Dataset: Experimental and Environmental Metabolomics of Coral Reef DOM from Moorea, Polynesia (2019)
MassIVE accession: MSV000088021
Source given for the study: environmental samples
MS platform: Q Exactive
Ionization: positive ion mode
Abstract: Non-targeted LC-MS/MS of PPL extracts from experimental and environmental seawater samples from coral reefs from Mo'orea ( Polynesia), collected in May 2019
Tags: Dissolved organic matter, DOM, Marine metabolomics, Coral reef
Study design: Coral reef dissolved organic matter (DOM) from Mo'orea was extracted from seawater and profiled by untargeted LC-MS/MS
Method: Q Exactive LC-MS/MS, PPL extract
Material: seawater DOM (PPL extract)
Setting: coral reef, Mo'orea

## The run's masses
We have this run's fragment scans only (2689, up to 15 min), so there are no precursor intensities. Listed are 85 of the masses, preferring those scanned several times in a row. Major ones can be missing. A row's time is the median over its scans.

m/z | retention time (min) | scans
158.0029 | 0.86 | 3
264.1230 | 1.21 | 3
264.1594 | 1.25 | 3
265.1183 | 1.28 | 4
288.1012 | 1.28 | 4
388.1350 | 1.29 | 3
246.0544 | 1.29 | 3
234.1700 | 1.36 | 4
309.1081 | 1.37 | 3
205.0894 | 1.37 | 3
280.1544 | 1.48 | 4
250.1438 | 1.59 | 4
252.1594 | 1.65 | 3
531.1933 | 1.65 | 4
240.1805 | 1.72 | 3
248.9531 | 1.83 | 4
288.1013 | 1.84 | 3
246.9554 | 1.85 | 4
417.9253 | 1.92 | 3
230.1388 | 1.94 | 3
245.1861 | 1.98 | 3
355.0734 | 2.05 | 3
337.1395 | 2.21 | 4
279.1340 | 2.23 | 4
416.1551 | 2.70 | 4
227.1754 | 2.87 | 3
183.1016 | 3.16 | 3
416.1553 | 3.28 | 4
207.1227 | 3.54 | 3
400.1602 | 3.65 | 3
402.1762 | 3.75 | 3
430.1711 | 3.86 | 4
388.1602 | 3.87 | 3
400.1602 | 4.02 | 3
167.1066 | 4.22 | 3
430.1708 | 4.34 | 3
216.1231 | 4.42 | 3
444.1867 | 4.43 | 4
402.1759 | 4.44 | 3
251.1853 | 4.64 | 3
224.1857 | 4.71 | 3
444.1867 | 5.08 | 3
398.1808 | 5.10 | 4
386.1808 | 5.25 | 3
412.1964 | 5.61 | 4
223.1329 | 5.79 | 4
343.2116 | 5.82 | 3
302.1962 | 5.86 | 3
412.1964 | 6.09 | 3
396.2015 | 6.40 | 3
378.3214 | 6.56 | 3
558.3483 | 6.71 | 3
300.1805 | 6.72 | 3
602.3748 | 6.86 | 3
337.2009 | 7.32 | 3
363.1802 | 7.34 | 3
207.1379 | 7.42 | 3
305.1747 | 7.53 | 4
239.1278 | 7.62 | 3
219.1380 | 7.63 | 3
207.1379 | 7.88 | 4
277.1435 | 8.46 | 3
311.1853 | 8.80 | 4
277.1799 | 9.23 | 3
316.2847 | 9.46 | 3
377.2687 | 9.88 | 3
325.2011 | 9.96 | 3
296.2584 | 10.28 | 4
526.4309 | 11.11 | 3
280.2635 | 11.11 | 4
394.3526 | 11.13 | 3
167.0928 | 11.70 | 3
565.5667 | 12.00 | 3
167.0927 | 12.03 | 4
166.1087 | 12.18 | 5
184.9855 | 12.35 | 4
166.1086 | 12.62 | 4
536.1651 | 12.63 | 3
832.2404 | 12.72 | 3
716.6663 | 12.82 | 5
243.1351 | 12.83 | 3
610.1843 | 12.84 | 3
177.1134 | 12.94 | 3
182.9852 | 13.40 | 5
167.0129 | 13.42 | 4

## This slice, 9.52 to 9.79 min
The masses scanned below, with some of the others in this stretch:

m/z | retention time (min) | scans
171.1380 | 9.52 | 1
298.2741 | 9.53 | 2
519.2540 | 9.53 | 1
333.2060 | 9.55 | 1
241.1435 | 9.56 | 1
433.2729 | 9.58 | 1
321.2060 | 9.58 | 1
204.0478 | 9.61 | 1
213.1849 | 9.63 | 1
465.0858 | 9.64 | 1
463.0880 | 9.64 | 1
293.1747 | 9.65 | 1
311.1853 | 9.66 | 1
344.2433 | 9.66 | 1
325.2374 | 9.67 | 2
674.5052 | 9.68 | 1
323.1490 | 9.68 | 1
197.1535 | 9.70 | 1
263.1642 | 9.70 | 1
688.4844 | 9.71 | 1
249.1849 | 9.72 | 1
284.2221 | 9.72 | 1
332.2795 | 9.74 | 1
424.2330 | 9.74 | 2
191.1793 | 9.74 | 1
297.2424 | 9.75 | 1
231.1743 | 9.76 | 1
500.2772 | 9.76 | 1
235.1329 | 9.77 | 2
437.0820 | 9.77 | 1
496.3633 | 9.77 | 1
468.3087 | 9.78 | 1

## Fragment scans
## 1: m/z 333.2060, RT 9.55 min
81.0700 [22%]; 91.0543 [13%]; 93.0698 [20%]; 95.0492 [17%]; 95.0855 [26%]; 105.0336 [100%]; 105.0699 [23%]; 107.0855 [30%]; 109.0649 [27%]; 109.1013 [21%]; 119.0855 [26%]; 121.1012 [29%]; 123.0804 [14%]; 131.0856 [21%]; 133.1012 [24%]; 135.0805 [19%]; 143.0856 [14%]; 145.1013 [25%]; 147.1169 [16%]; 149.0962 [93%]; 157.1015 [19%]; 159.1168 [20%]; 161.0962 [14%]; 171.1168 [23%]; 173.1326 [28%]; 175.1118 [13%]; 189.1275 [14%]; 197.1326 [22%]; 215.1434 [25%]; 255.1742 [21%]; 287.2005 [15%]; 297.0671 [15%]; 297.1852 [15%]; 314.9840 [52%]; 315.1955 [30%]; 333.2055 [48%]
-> Peaks explained: 149.0962 C10H13O+, 107.0855 C8H11+, 105.0336 C7H5O+. Composition C20H29O4+; not identified further. (p = 1.00)

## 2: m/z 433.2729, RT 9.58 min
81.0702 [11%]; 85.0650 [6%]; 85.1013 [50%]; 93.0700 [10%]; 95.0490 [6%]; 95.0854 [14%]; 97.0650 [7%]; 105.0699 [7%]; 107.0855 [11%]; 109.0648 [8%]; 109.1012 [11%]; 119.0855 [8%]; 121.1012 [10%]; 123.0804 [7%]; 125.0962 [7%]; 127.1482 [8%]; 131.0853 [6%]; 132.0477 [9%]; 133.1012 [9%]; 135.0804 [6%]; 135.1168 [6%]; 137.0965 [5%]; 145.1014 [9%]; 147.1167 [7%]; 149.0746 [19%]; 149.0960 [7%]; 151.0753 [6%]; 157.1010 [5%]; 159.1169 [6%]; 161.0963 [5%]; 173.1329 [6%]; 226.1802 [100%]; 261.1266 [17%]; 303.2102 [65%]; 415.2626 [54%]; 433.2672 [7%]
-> Ion C21H41N2O5S+, likely [M+H]+ of C21H40N2O5S; structure open. (p = 0.97)

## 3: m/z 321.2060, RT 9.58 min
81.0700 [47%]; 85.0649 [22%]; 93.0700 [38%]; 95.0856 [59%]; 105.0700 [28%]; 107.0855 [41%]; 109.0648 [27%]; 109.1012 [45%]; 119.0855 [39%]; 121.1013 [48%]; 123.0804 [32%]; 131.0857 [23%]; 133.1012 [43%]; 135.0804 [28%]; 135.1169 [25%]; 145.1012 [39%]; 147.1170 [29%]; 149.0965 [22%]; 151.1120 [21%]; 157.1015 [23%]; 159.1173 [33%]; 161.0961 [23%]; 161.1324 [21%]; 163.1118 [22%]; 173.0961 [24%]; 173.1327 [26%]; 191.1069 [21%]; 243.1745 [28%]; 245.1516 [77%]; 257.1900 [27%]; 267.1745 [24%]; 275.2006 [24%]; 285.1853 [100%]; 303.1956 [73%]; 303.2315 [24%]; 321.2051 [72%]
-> Fragments: 303.1956 C19H27O3+, 285.1853 C19H25O2+, 95.0856 C7H11+. Composition C19H29O4+; not identified further. (p = 1.00)

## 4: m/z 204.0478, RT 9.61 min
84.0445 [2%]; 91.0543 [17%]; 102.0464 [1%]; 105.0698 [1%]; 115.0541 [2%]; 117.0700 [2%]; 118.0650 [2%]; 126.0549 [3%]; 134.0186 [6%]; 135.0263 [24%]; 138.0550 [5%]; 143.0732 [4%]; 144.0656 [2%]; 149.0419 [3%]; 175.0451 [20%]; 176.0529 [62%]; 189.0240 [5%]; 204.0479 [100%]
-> Peaks explained: 176.0529 C10H10NS+, 149.0419 C9H9S+, 135.0263 C8H7S+, 91.0543 C7H7+. Composition C11H10NOS+; not identified further. (p = 1.00)

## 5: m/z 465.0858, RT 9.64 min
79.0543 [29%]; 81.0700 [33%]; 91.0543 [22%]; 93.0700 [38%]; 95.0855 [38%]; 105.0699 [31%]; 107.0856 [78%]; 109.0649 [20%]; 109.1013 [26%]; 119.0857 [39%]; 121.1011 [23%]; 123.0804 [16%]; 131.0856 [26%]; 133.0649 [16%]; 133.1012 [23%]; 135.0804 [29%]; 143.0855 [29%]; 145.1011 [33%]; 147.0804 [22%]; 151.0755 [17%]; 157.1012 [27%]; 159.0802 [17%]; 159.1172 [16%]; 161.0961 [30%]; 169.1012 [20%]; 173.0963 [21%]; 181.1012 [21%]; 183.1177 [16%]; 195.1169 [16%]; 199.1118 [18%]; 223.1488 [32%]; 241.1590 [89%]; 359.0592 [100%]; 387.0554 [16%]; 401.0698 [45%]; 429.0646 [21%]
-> Precursor loses 2 H2O to 429.0646, CH2O2 + H2O to 401.0698. Small ions: 145.1011 C11H13+, 119.0857 C9H11+, 107.0856 C8H11+, 95.0855 C7H11+, 93.0700 C7H9+. Ranked ion formulas (unconfirmed): C21H21O10S+ 0.26.

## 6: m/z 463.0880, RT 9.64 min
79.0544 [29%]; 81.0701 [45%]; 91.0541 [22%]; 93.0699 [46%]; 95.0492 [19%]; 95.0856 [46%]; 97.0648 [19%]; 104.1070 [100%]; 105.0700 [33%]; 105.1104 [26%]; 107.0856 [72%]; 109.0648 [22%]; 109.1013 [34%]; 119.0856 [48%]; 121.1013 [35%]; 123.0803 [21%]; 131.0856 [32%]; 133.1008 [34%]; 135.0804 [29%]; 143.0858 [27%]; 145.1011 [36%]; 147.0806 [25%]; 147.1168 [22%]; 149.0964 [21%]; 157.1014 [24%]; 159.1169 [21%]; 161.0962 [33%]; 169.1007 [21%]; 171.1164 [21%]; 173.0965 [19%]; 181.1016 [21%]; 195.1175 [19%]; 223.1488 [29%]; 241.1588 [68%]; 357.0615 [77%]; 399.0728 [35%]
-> Precursor loses CH2O2 + H2O to 399.0728. Small ions: 119.0856 C9H11+, 107.0856 C8H11+, 104.1070 C5H14NO+, 95.0856 C7H11+, 93.0699 C7H9+. Possible markers: 104.1070 (choline). Ranked ion formulas (unconfirmed): C22H15N4O8+ 0.15.

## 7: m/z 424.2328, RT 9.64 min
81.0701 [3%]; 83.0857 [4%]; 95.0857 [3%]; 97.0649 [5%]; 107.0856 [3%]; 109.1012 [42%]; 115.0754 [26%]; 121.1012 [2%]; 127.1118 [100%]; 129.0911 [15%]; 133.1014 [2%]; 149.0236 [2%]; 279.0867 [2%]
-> Best ion formula, uncertain: C22H34NO7+. (p = 0.68)

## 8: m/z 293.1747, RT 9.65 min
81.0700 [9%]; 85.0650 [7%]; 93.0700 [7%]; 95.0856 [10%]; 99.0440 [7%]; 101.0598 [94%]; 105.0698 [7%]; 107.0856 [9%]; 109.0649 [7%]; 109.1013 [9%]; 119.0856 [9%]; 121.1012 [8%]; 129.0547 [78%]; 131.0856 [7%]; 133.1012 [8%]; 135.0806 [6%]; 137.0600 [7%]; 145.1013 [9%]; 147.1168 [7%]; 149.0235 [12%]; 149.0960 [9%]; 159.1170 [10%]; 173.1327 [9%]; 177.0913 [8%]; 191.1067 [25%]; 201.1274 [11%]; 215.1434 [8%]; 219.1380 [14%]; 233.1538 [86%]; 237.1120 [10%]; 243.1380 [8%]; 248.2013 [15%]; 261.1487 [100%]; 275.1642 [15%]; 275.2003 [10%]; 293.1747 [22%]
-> Assigned product ions: 275.1642 C17H23O3+, 261.1487 C16H21O3+, 233.1538 C15H21O2+, 191.1067 C12H15O2+, 129.0547 C6H9O3+, 101.0598 C5H9O2+. Composition C17H25O4+; not identified further. (p = 1.00)

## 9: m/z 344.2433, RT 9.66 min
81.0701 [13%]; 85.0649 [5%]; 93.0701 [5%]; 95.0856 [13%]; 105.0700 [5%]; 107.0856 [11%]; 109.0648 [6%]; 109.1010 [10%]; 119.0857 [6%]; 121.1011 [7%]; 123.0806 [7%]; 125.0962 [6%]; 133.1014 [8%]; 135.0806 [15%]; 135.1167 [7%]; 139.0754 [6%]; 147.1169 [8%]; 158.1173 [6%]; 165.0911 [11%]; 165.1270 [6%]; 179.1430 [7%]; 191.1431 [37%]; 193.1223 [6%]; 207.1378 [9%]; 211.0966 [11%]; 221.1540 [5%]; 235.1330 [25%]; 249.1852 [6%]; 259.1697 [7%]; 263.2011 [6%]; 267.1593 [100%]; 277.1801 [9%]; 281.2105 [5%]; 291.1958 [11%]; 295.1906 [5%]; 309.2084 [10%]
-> Composition C18H34NO5+; not identified further. This ion alone may not settle the call. (p = 0.94)

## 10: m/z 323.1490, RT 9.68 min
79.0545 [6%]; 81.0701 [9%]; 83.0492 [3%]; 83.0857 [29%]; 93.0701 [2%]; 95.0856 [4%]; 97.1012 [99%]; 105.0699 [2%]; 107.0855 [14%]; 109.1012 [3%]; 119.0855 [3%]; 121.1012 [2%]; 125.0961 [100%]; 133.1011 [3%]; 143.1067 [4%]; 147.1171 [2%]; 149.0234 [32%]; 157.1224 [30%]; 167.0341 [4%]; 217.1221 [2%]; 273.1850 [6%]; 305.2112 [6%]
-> Peaks explained: 157.1224 C9H17O2+, 149.0234 C8H5O3+, 125.0961 C8H13O+, 107.0855 C8H11+, 97.1012 C7H13+, 83.0857 C6H11+. Ion C17H23O6+, likely [M+H]+ of C17H22O6; structure open. (p = 1.00)

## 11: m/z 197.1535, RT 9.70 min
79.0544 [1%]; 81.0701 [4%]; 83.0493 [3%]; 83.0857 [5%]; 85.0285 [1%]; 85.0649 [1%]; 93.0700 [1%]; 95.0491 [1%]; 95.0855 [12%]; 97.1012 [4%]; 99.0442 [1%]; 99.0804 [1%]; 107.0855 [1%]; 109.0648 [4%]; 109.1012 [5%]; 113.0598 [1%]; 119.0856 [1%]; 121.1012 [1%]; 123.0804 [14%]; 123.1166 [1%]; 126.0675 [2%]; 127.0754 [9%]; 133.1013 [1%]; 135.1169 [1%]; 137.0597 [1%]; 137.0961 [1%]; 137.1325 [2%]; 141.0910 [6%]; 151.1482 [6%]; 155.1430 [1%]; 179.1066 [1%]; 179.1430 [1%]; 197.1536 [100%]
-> Assigned ions: 151.1482 C11H19+, 141.0910 C8H13O2+, 127.0754 C7H11O2+, 123.0804 C8H11O+, 109.1012 C8H13+, 95.0855 C7H11+. Composition C12H21O2+; not identified further. (p = 1.00)

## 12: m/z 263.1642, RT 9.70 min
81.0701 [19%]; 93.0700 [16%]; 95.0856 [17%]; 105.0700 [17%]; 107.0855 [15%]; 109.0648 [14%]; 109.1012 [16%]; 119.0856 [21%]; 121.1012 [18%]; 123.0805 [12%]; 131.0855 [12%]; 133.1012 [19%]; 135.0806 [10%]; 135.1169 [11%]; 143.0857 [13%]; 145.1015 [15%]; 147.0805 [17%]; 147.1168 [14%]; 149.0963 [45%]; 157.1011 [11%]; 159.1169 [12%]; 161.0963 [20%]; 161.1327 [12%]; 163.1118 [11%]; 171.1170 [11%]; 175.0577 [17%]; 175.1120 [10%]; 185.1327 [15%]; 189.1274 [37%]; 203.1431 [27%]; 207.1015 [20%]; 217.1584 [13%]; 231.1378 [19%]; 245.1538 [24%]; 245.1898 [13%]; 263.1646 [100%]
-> Assigned product ions: 189.1274 C13H17O+, 149.0963 C10H13O+. Composition C16H23O3+; not identified further. (p = 1.00)

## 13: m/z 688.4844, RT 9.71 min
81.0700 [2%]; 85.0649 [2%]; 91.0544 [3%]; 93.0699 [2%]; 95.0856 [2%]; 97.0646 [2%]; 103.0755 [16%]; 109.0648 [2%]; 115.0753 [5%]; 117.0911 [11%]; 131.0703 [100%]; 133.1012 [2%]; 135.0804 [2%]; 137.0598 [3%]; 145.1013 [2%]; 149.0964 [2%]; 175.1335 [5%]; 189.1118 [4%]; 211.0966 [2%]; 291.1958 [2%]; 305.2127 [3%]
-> Fragments: 175.1335 C9H19O3+, 131.0703 C6H11O3+, 117.0911 C6H13O2+, 103.0755 C5H11O2+. Best ion formula, uncertain: C33H70NO13+. (p = 0.90)

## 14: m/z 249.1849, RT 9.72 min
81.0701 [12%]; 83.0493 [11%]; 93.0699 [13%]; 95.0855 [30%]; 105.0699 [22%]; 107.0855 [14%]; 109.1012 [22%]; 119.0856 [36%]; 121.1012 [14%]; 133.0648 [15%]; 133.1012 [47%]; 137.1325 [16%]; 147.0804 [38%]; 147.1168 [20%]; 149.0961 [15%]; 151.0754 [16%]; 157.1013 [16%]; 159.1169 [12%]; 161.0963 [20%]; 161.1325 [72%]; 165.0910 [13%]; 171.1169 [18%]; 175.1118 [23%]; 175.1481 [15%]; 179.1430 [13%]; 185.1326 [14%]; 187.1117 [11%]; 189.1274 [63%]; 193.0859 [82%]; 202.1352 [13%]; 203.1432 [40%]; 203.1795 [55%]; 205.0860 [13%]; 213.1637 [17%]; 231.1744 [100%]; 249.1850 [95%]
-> Fragment formulas: 231.1744 C16H23O+, 203.1795 C15H23+, 203.1432 C14H19O+, 189.1274 C13H17O+, 161.1325 C12H17+, 133.1012 C10H13+. Composition C16H25O2+; not identified further. (p = 1.00)

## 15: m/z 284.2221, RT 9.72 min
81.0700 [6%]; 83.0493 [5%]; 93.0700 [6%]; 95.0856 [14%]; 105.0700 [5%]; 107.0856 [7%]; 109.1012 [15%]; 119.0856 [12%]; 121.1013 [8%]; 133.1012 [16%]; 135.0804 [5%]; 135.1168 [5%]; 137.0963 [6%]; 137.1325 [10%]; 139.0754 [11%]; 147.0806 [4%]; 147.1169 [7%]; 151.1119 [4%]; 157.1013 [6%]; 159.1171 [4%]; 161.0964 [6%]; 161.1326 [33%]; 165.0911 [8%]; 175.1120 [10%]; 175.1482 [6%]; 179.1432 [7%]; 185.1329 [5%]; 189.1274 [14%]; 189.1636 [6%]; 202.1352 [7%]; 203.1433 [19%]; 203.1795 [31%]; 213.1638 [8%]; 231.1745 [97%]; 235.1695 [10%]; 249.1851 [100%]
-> Fragments: 249.1851 C16H25O2+, 231.1745 C16H23O+, 203.1795 C15H23+, 203.1433 C14H19O+, 133.1012 C10H13+, 109.1012 C8H13+. Ion C16H30NO3+, likely [M+NH4]+ of C16H26O3; structure open. (p = 0.96)

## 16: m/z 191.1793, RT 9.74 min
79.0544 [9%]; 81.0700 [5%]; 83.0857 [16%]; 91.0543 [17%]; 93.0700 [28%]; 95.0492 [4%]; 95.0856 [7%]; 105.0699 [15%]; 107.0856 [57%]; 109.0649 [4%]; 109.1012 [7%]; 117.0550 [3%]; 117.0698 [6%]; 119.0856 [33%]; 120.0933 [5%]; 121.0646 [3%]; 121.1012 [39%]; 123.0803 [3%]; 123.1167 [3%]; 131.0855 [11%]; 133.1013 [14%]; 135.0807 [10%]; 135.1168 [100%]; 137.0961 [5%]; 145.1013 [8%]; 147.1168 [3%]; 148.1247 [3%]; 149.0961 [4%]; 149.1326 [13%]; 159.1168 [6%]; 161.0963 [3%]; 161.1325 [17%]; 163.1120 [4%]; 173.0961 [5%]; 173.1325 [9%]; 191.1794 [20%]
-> Peaks explained: 135.1168 C10H15+, 119.0856 C9H11+, 107.0856 C8H11+, 93.0700 C7H9+. Composition C14H23+; not identified further. Possibly formed in the source. (p = 1.00)

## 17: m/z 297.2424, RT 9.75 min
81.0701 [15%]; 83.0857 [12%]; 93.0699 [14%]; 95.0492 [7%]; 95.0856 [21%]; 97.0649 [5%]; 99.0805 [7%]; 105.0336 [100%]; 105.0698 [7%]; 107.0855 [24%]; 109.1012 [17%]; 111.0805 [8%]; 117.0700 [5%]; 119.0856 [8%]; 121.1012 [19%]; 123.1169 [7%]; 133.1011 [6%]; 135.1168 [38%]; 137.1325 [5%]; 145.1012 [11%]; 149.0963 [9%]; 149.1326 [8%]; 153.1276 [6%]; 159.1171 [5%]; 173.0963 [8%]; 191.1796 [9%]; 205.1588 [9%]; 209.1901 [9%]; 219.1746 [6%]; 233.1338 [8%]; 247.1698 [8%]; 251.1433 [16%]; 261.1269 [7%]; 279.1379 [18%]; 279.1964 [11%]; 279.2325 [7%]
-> Fragments: 135.1168 C10H15+, 107.0855 C8H11+, 105.0336 C7H5O+, 95.0856 C7H11+. Composition C18H33O3+; not identified further. (p = 1.00)

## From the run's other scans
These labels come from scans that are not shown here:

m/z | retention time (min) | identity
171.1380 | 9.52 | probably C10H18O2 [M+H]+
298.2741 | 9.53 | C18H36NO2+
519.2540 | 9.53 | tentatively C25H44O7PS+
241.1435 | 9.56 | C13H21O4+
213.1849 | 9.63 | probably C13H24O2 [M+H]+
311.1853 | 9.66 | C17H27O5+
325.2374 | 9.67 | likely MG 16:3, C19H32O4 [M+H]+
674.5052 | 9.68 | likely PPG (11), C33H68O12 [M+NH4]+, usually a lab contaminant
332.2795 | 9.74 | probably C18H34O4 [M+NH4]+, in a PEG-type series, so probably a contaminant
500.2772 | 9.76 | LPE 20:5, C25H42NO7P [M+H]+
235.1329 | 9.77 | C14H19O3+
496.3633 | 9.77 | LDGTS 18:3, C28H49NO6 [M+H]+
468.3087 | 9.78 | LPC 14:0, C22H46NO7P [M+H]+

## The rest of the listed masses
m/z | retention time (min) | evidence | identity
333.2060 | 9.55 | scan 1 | C20H29O4+
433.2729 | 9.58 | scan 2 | probably C21H40N2O5S [M+H]+
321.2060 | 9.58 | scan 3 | C19H29O4+
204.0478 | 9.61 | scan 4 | C11H10NOS+
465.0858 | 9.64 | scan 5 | not assigned
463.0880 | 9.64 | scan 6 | not assigned
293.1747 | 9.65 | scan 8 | C17H25O4+
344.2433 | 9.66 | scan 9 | probably C18H34NO5+
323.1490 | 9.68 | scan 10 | probably C17H22O6 [M+H]+
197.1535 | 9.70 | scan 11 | C12H21O2+
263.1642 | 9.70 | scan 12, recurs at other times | C16H23O3+ (perhaps background, or a peak's tail)
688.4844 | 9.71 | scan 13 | tentatively C33H70NO13+
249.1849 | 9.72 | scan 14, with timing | probably [M+H-H2O]+ of the molecule that gives 284.2221 (C16H26O3)
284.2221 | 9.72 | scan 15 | probably C16H26O3 [M+NH4]+
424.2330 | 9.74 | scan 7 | tentatively C22H34NO7+
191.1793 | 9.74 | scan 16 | C14H23+
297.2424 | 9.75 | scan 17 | C18H33O3+
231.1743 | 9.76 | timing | probably [M+H-2H2O]+ of the molecule that gives 284.2221 (C16H26O3)
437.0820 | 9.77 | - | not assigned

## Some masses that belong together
- At 9.72 min, 3 masses probably come from one molecule, C16H26O3: 284.2221 [M+NH4]+, 249.1849 [M+H-H2O]+ and 231.1743 [M+H-2H2O]+.